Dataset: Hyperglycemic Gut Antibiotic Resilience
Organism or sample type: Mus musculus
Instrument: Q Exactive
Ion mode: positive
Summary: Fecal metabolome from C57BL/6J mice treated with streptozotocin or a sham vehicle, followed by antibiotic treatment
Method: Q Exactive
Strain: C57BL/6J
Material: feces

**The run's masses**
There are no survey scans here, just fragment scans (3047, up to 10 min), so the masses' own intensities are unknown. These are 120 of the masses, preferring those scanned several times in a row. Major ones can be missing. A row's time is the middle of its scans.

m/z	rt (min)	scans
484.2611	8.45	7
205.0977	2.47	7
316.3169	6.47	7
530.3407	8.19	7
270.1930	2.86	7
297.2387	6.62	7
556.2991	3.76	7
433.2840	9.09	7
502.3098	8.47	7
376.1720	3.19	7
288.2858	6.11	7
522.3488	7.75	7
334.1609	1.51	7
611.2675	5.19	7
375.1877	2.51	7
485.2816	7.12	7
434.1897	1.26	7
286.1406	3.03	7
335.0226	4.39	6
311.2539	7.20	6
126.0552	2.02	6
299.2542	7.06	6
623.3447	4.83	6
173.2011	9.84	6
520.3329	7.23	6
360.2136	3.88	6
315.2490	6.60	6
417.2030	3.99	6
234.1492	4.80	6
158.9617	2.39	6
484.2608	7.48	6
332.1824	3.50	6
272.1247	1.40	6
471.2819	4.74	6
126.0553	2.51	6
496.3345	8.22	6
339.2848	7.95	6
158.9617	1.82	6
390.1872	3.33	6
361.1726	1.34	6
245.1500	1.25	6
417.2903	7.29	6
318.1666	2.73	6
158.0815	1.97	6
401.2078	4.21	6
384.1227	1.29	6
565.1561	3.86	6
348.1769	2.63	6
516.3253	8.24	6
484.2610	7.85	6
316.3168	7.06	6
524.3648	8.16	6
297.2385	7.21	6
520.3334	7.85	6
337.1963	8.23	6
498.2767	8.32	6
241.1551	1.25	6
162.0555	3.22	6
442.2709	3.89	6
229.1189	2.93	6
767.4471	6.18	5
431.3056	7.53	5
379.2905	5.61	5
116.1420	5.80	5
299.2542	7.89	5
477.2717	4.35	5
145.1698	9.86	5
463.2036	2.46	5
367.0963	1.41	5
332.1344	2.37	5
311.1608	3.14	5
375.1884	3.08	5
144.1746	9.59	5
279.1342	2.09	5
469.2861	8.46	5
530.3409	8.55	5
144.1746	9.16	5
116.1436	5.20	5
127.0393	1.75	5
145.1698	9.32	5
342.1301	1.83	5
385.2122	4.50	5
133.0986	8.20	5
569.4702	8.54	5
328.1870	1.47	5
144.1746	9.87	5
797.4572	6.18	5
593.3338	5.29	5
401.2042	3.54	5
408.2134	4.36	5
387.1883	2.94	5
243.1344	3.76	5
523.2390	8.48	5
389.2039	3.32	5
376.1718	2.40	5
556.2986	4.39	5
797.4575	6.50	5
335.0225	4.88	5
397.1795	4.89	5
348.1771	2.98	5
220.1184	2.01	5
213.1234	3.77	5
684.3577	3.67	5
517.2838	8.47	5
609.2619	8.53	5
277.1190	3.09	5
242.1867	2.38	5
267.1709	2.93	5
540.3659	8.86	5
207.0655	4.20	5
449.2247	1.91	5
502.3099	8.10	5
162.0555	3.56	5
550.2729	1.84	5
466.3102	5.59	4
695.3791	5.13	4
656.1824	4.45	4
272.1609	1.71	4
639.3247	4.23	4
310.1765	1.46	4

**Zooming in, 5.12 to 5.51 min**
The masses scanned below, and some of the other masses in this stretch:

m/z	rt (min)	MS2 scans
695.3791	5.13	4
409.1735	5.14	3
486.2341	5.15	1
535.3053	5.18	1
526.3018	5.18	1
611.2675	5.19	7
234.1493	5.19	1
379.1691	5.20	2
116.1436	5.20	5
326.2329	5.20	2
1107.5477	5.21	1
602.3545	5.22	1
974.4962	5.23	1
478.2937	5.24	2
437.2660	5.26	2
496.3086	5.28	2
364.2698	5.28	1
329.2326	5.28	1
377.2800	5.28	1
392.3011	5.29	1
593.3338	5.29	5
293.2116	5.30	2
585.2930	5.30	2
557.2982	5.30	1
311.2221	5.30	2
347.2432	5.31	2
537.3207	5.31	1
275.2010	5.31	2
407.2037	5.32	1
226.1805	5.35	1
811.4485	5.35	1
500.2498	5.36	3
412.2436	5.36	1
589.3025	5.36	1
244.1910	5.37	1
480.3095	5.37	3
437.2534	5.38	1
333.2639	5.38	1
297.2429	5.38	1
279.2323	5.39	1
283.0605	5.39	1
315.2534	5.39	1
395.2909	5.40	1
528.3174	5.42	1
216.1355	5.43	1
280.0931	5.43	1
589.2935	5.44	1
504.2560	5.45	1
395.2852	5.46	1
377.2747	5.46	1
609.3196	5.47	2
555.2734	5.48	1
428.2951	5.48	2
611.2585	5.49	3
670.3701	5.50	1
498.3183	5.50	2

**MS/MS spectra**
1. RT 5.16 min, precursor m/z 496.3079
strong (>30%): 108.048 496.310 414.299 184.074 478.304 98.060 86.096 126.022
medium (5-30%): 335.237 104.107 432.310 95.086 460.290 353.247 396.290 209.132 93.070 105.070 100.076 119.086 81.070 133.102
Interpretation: Small ions: 133.102 C10H13+, 119.086 C9H11+, 105.070 C8H9+, 104.107 C5H14NO+, 100.076 C5H10NO+, 98.060 C5H8NO+, 95.086 C7H11+, 93.070 C7H9+, 86.096 C5H12N+, 81.070 C6H9+. Possible markers: 104.107 (choline). Formula candidates: C27H46NO5S+ 0.10.

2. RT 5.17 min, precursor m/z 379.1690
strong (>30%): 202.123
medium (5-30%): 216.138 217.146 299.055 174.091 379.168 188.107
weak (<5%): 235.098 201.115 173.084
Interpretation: Tentative composition C19H27N2O4S+. This ion alone may not settle the call.
Assigned peaks:
  174.091 C11H12NO+
  188.107 C12H14NO+ loss of C7H13NO3S
  202.123 C13H16NO+ loss of C6H11NO3S
  216.138 C14H18NO+ loss of C5H9NO3S
  217.146 C14H19NO+•
  379.168 C19H27N2O4S+ (precursor)

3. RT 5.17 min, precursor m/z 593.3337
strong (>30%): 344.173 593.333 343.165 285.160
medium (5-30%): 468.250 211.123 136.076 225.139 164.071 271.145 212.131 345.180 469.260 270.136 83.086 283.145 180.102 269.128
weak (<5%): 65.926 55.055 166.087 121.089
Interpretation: Ion C33H45N4O6+, likely [M+H]+ of C33H44N4O6; structure open.
Assigned peaks:
  55.055 C4H7+
  83.086 C6H11+
  136.076 C8H10NO+
  164.071 C9H10NO2+
  180.102 C10H14NO2+
  211.123 C14H15N2+
  225.139 C15H17N2+
  269.128 C16H17N2O2+
  271.145 C16H19N2O2+
  283.145 C17H19N2O2+
  285.160 C17H21N2O2+
  343.165 C19H23N2O4+
  344.173 C19H24N2O4+•
  345.180 C19H25N2O4+
  468.250 C26H34N3O5+ loss of C7H11NO
  469.260 C28H37O6+ loss of C5H8N4
  593.333 C33H45N4O6+ (precursor)
Structure candidates for C33H44N4O6 [M+H]+, most likely first:
  0.17 CCC1=C(C)C(CC2=NC(=Cc3[nH]c(CC4NC(=O)C(C)C4CC)c(C)c3CCC(=O)O)C(CCC(=O)O)=C2C)NC1=O (in silico)
  0.83 not listed

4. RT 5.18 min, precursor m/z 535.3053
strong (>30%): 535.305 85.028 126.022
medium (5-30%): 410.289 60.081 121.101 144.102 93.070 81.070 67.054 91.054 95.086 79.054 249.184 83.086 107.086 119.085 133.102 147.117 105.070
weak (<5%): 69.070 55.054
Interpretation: Ion C25H47N2O8S+, likely [M+H]+ of C25H46N2O8S; structure open.
Assigned peaks:
  55.054 C4H7+
  60.081 C3H10N+
  67.054 C5H7+
  69.070 C5H9+
  79.054 C6H7+
  81.070 C6H9+
  83.086 C6H11+
  85.028 C4H5O2+
  91.054 C7H7+
  93.070 C7H9+
  95.086 C7H11+
  105.070 C8H9+
  107.086 C8H11+
  119.085 C9H11+
  121.101 C9H13+
  126.022 C2H8NO3S+
  133.102 C10H13+
  144.102 C7H14NO2+
  147.117 C11H15+
  249.184 C16H25O2+
  410.289 C23H40NO5+ loss of C2H7NO3S
  535.305 C25H47N2O8S+ (precursor)
Structure candidates for C25H46N2O8S [M+H]+, most likely first:
  0.18 C[N+](C)(C)CC(CC(=O)[O-])OC(=O)CCCCCCCC=CCCCCCC(=O)NCCS(=O)(=O)O (in silico)
  0.82 not listed

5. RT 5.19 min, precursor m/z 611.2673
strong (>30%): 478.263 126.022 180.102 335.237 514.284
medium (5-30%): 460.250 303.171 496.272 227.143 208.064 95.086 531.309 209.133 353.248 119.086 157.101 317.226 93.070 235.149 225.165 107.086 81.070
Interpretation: Ion C26H47N2O10S2+, likely [M+NH4]+ of C26H43NO10S2; structure open.
Assigned peaks:
  81.070 C6H9+
  93.070 C7H9+
  95.086 C7H11+
  107.086 C8H11+
  119.086 C9H11+
  126.022 C2H8NO3S+
  157.101 C12H13+
  180.102 C10H14NO2+
  208.064 C7H14NO4S+
  225.165 C17H21+
  227.143 C16H19O+
  303.171 C17H23N2O3+
  460.250 C23H40O7S+•
  478.263 C22H40NO10+ loss of C4H7NS2
  514.284 C26H44NO7S+ loss of H3NO3S
  531.309 C26H47N2O7S+ loss of SO3
Structure candidates for C26H43NO10S2 [M+NH4]+, most likely first:
  0.06 CC(CCC(=O)NCCS(=O)(=O)O)C1CCC2C3C(=O)CC4CC(OS(=O)(=O)O)CCC4(C)C3CC(O)C12C (in silico)
  0.04 CC(CCC(=O)NCCS(=O)(=O)O)C1CCC2C3C(OS(=O)(=O)O)CC4CC(=O)CCC4(C)C3CC(O)C12C (in silico)
  0.90 not listed

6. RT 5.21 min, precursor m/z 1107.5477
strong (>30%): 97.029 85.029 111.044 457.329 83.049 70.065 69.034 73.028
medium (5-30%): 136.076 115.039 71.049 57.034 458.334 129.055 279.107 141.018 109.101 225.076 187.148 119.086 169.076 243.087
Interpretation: Ion formula C52H84NO24+; adduct and structure open. Class: Prenol lipids. The selected precursor is its M+1 isotope peak.

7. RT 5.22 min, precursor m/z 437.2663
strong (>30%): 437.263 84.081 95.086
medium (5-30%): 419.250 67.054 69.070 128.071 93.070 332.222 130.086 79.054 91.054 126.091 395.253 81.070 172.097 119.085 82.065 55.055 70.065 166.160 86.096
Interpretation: Tentative composition C23H37N2O6+.
Assigned peaks:
  55.055 C4H7+
  67.054 C5H7+
  69.070 C5H9+
  70.065 C4H8N+
  79.054 C6H7+
  81.070 C6H9+
  82.065 C5H8N+
  84.081 C5H10N+
  86.096 C5H12N+
  91.054 C7H7+
  93.070 C7H9+
  95.086 C7H11+
  119.085 C9H11+
  126.091 C7H12NO+
  128.071 C6H10NO2+
  130.086 C6H12NO2+
  166.160 C11H20N+
  172.097 C8H14NO3+
  332.222 C20H30NO3+ loss of C3H7NO3
  395.253 C21H35N2O5+ loss of C2H2O
  437.263 C23H37N2O6+ (precursor)

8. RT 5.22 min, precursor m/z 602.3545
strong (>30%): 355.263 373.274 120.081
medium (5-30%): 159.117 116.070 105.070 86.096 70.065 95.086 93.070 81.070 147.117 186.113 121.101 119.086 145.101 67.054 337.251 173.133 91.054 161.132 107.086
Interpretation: Ion formula C30H52NO11+; adduct and structure open.
Assigned peaks:
  67.054 C5H7+
  81.070 C6H9+
  91.054 C7H7+
  93.070 C7H9+
  95.086 C7H11+
  105.070 C8H9+
  107.086 C8H11+
  119.086 C9H11+
  121.101 C9H13+
  145.101 C11H13+
  147.117 C11H15+
  159.117 C12H15+
  161.132 C12H17+
  173.133 C13H17+
  186.113 C9H16NO3+
  373.274 C24H37O3+

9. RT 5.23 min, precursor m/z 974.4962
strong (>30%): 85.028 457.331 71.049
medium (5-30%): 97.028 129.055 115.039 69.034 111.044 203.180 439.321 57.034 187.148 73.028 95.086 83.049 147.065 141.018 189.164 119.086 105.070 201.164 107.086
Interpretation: Tentatively CC1OC(OC2C(OC(=O)C34CCC(C)(C)CC3C3=CCC5C6(C)CC(O)C(OC7OC(C(=O)O)C(O)C(O)C7O)C(C)(C(=O)O)C6CCC5(C)C3(C)CC4)OCC(O)C2O)C(O)C(O)C1O or a related isomer (C47H72O20, [M+NH4]+). Class: Prenol lipids.
Assigned peaks:
  57.034 C3H5O+
  69.034 C4H5O+
  71.049 C4H7O+
  73.028 C3H5O2+
  83.049 C5H7O+
  85.028 C4H5O2+
  95.086 C7H11+
  97.028 C5H5O2+
  105.070 C8H9+
  107.086 C8H11+
  111.044 C6H7O2+
  115.039 C5H7O3+
  119.086 C9H11+
  129.055 C6H9O3+
  141.018 C6H5O4+
  147.065 C6H11O4+
  187.148 C14H19+
  189.164 C14H21+
  201.164 C15H21+
  203.180 C15H23+
  439.321 C29H43O3+
  457.331 C29H45O4+
Structure candidates for C47H72O20 [M+NH4]+, most likely first:
  0.39 CC1OC(OC2C(OC(=O)C34CCC(C)(C)CC3C3=CCC5C6(C)CC(O)C(OC7OC(C(=O)O)C(O)C(O)C7O)C(C)(C(=O)O)C6CCC5(C)C3(C)CC4)OCC(O)C2O)C(O)C(O)C1O
  0.61 not listed

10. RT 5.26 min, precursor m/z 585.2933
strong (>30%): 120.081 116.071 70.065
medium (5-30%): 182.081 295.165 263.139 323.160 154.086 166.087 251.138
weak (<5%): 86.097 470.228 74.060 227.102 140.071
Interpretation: Ion C30H41N4O8+, likely [M+H]+ of C30H40N4O8; structure open. Class: Carboxylic acids and derivatives.
Assigned peaks:
  70.065 C4H8N+
  86.097 C5H12N+
  116.071 C5H10NO2+
  120.081 C8H10N+
  154.086 C8H12NO2+
  166.087 C9H12NO2+
  182.081 C9H12NO3+
  263.139 C14H19N2O3+
  295.165 C15H23N2O4+
  323.160 C16H23N2O5+
  470.228 C25H32N3O6+ loss of C5H9NO2

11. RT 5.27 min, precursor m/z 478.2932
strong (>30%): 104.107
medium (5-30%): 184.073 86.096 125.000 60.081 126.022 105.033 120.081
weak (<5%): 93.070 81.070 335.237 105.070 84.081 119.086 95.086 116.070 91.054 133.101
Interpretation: Ion C23H45NO7P+, likely [M+H]+ of C23H44NO7P; structure open. Class: Glycerophospholipids.
Assigned peaks:
  60.081 C3H10N+
  81.070 C6H9+
  84.081 C5H10N+
  86.096 C5H12N+
  93.070 C7H9+
  104.107 C5H14NO+
  105.033 C7H5O+
  105.070 C8H9+
  120.081 C8H10N+
  125.000 C2H6O4P+
  184.073 C5H15NO4P+

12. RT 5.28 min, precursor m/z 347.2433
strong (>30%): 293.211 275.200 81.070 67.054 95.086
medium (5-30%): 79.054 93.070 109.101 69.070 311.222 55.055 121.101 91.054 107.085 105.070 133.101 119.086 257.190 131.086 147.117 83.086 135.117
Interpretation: Ion C18H35O6+, likely [M+H]+ of C18H34O6; structure open. Class: Fatty Acyls.
Assigned peaks:
  55.055 C4H7+
  67.054 C5H7+
  69.070 C5H9+
  79.054 C6H7+
  81.070 C6H9+
  83.086 C6H11+
  91.054 C7H7+
  93.070 C7H9+
  95.086 C7H11+
  105.070 C8H9+
  107.085 C8H11+
  109.101 C8H13+
  119.086 C9H11+
  121.101 C9H13+
  131.086 C10H11+
  133.101 C10H13+
  135.117 C10H15+
  147.117 C11H15+
  257.190 C18H25O+
  275.200 C18H27O2+
  293.211 C18H29O3+ loss of 3 H2O
  311.222 C18H31O4+ loss of 2 H2O

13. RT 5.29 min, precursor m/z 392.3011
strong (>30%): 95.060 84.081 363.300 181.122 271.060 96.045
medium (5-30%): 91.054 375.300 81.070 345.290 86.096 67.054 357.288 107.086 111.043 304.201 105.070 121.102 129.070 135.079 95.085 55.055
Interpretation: Small ions: 129.070 C10H9+, 121.102 C9H13+, 107.086 C8H11+, 105.070 C8H9+, 96.045 C5H6NO+, 95.085 C7H11+, 95.060 C5H7N2+, 91.054 C7H7+, 86.096 C5H12N+, 84.081 C5H10N+, 81.070 C6H9+, 67.054 C5H7+, 55.055 C4H7+. Possible markers: 91.054 (benzyl or tropylium), 86.096 (leucine or isoleucine immonium), 84.081 (lysine or pipecolate immonium).

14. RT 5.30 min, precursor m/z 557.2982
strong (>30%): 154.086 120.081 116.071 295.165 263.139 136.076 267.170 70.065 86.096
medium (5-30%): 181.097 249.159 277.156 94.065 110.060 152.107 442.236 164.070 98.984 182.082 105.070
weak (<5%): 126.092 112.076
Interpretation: Ion C29H41N4O7+, likely [M+H]+ of C29H40N4O7; structure open.
Assigned peaks:
  70.065 C4H8N+
  86.096 C5H12N+
  94.065 C6H8N+
  105.070 C8H9+
  110.060 C6H8NO+
  112.076 C6H10NO+
  116.071 C5H10NO2+
  120.081 C8H10N+
  126.092 C7H12NO+
  136.076 C8H10NO+
  152.107 C9H14NO+
  154.086 C8H12NO2+
  164.070 C9H10NO2+
  181.097 C9H13N2O2+
  182.082 C9H12NO3+
  249.159 C14H21N2O2+
  263.139 C14H19N2O3+
  267.170 C14H23N2O3+
  277.156 C15H21N2O3+
  295.165 C15H23N2O4+

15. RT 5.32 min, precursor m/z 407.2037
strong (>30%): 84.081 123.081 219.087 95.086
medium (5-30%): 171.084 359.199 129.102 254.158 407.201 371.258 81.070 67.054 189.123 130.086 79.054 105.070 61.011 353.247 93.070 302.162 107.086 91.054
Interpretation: Ion C18H35N2O4S2+, likely [M+H]+ of C18H34N2O4S2; structure open.
Assigned peaks:
  61.011 C2H5S+
  67.054 C5H7+
  79.054 C6H7+
  81.070 C6H9+
  84.081 C5H10N+
  91.054 C7H7+
  93.070 C7H9+
  95.086 C7H11+
  105.070 C8H9+
  107.086 C8H11+
  123.081 C8H11O+
  129.102 C6H13N2O+
  130.086 C6H12NO2+
  171.084 C9H15OS+
  189.123 C8H17N2O3+
  219.087 C10H19OS2+ loss of C8H16N2O3
  254.158 C14H24NOS+ loss of C4H11NO3S
  302.162 C15H28NOS2+ loss of C3H7NO3
  359.199 C17H31N2O4S+ loss of CH4S
  407.201 C18H35N2O4S2+ (precursor)

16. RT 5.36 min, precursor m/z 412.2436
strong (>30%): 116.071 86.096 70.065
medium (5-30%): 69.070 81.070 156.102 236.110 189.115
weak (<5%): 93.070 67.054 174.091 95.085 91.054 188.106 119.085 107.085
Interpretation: Tentative composition C20H34N3O6+.
Assigned peaks:
  69.070 C5H9+
  70.065 C4H8N+
  81.070 C6H9+
  86.096 C5H12N+
  93.070 C7H9+
  116.071 C5H10NO2+
  156.102 C8H14NO2+

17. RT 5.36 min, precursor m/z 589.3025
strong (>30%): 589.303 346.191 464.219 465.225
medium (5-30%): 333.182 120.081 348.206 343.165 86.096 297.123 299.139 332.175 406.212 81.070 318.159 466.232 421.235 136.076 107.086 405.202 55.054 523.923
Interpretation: Ion C33H41N4O6+, likely [M+H]+ of C33H40N4O6; structure open. Class: Tetrapyrroles and derivatives.
Assigned peaks:
  55.054 C4H7+
  81.070 C6H9+
  86.096 C5H12N+
  107.086 C8H11+
  120.081 C8H10N+
  136.076 C8H10NO+
  297.123 C17H17N2O3+
  299.139 C17H19N2O3+
  318.159 C20H20N3O+
  332.175 C21H22N3O+
  333.182 C18H25N2O4+
  343.165 C19H23N2O4+
  346.191 C22H24N3O+
  348.206 C22H26N3O+
  405.202 C21H29N2O6+ loss of C12H12N2
  406.212 C24H28N3O3+ loss of C9H13NO3
  421.235 C22H33N2O6+ loss of C11H8N2
  464.219 C26H30N3O5+ loss of C7H11NO
  465.225 C26H31N3O5+•
  466.232 C26H32N3O5+ loss of C7H9NO
  589.303 C33H41N4O6+ (precursor)
Structure candidates for C33H40N4O6 [M+H]+, most likely first:
  0.10 CC=C1C(=CC2=NC(=Cc3[nH]c(CC4NC(=O)C(CC)=C4C)c(C)c3CCC(=O)O)C(CCC(=O)O)=C2C)NC(=O)C1C (in silico)
  0.90 not listed

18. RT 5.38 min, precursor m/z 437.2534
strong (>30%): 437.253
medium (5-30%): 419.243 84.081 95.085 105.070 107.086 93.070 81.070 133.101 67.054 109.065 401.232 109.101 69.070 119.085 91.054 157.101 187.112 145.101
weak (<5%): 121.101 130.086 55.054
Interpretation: Losses from the precursor: H2O to 419.243, 2 H2O to 401.232. Small ions: 157.101 C12H13+, 145.101 C11H13+, 133.101 C10H13+, 121.101 C9H13+, 119.085 C9H11+, 109.101 C8H13+, 109.065 C7H9O+, 107.086 C8H11+, 105.070 C8H9+, 95.085 C7H11+, 93.070 C7H9+, 91.054 C7H7+, 84.081 C5H10N+, 81.070 C6H9+, 69.070 C5H9+, 67.054 C5H7+, 55.054 C4H7+. Possible markers: 91.054 (benzyl or tropylium), 84.081 (lysine or pipecolate immonium). Formula candidates: C25H33N4O3+ 0.13.

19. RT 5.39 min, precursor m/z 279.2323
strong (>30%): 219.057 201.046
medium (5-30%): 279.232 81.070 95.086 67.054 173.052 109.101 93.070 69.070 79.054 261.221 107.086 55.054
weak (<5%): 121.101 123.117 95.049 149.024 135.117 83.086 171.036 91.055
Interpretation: Ion formula C18H31O2+; adduct and structure open.

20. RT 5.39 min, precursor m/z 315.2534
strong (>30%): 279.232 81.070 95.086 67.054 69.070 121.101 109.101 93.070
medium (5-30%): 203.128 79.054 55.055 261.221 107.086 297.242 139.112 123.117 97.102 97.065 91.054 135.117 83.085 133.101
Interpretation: A weak lead: FA 18:1;O2, C18H34O4, [M+H]+.
Assigned peaks:
  55.055 C4H7+
  67.054 C5H7+
  69.070 C5H9+
  79.054 C6H7+
  81.070 C6H9+
  83.085 C6H11+
  91.054 C7H7+
  93.070 C7H9+
  95.086 C7H11+
  97.065 C6H9O+
  97.102 C7H13+
  107.086 C8H11+
  109.101 C8H13+
  121.101 C9H13+
  123.117 C9H15+ loss of C9H20O4
  133.101 C10H13+
  135.117 C10H15+
  139.112 C9H15O+ loss of C9H20O3
  203.128 C10H19O4+ loss of C8H16
  261.221 C18H29O+ loss of 3 H2O
  279.232 C18H31O2+ loss of 2 H2O
  297.242 C18H33O3+ loss of H2O

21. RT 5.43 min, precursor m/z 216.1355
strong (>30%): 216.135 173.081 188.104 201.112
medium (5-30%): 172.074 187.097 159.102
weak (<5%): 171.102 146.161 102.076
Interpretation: Losses from the precursor: C2H4 to 188.104. Small ions: 159.102 C8H15O3+.

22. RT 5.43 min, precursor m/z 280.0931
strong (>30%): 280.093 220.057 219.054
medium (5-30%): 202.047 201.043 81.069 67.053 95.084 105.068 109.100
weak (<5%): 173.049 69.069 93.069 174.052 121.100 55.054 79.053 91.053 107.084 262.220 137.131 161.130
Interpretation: Losses from the precursor: C6H6 to 202.047. Small ions: 55.054 C4H7+.

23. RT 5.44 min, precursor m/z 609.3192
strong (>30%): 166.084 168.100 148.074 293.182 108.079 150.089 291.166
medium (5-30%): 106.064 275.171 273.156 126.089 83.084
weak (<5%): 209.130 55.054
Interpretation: Tentative composition C33H43N4O7+. The selected precursor is its M+2 isotope peak.

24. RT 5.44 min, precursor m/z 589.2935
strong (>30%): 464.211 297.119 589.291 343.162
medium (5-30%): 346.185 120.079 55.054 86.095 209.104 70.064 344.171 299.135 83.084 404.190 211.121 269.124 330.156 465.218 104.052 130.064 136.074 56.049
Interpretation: Small ions: 56.049 C3H6N+, 55.054 C4H7+.

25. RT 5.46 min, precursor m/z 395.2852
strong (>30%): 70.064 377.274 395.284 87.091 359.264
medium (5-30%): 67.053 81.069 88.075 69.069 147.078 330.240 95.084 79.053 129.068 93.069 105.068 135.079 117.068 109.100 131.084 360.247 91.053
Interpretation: Losses from the precursor: H2O to 377.274, 2 H2O to 359.264. Small ions: 69.069 C5H9+.

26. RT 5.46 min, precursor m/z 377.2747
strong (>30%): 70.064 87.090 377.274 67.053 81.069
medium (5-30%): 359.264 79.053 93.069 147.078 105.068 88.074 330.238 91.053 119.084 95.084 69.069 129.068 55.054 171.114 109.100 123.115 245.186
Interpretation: Losses from the precursor: H2O to 359.264. Small ions: 67.053 C5H7+, 55.054 C4H7+.

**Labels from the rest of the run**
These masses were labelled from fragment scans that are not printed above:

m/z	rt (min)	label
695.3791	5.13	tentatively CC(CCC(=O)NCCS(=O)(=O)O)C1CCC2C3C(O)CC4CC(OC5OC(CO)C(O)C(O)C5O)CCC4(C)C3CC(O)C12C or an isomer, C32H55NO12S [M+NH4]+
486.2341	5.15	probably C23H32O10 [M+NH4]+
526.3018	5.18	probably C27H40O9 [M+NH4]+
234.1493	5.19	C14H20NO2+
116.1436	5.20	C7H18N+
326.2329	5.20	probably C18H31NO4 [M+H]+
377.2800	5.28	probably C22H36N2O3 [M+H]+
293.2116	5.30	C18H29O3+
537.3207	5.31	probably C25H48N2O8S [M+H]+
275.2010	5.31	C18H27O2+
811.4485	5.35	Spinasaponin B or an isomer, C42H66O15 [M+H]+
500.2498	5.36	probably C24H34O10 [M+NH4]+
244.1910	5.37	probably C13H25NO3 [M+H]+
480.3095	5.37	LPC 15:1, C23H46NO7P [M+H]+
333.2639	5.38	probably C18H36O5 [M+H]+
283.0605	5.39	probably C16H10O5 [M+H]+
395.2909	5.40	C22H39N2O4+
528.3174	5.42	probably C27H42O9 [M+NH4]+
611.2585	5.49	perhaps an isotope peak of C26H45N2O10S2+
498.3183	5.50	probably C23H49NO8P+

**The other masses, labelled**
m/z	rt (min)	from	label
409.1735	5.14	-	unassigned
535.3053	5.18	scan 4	probably C25H46N2O8S [M+H]+
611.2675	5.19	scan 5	probably C26H43NO10S2 [M+NH4]+
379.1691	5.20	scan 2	tentatively C19H27N2O4S+
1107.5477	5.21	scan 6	perhaps an isotope peak of C52H84NO24+
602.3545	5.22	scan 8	C30H52NO11+
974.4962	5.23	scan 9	tentatively CC1OC(OC2C(OC(=O)C34CCC(C)(C)CC3C3=CCC5C6(C)CC(O)C(OC7OC(C(=O)O)C(O)C(O)C7O)C(C)(C(=O)O)C6CCC5(C)C3(C)CC4)OCC(O)C2O)C(O)C(O)C1O or an isomer, C47H72O20 [M+NH4]+
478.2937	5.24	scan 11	probably C23H44NO7P [M+H]+
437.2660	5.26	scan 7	tentatively C23H37N2O6+
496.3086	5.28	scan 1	unassigned
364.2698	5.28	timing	probably [M+NH4]+ of the molecule that gives 347.2432 (C18H34O6)
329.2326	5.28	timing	probably [M+H-H2O]+ of the molecule that gives 347.2432 (C18H34O6)
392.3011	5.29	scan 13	unassigned
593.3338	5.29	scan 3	probably C33H44N4O6 [M+H]+
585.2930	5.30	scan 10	probably C30H40N4O8 [M+H]+
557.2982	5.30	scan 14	probably C29H40N4O7 [M+H]+
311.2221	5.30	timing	probably [M+H-2H2O]+ of the molecule that gives 347.2432 (C18H34O6)
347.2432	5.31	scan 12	probably C18H34O6 [M+H]+
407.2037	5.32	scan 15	probably C18H34N2O4S2 [M+H]+
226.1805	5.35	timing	probably [M+H-H2O]+ of the molecule that gives 244.1910 (C13H25NO3)
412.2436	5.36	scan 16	tentatively C20H34N3O6+
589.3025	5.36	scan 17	probably C33H40N4O6 [M+H]+
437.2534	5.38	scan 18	unassigned
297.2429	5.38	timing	probably [M+H-H2O]+ of the molecule that gives 315.2534 (tentatively FA 18:1;O2)
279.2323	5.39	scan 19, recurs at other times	probably C18H31O2+ (perhaps background, or a peak's tail)
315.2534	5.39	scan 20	tentatively FA 18:1;O2, C18H34O4 [M+H]+
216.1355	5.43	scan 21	unassigned
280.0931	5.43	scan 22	unassigned
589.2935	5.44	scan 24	unassigned
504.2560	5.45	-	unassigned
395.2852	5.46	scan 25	unassigned
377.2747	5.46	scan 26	unassigned
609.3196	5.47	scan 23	perhaps an isotope peak of C33H43N4O7+
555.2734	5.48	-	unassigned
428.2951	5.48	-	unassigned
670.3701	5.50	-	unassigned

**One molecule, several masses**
- At 5.31 min, 4 masses probably come from one molecule, C18H34O6: 347.2432 [M+H]+, 364.2698 [M+NH4]+, 329.2326 [M+H-H2O]+ and 311.2221 [M+H-2H2O]+.
- At 5.37 min, 2 masses probably come from one molecule, C13H25NO3: 244.1910 [M+H]+ and 226.1805 [M+H-H2O]+.
- At 5.39 min, 2 masses probably come from one molecule, tentatively FA 18:1;O2 (C18H34O4): 315.2534 [M+H]+ and 297.2429 [M+H-H2O]+.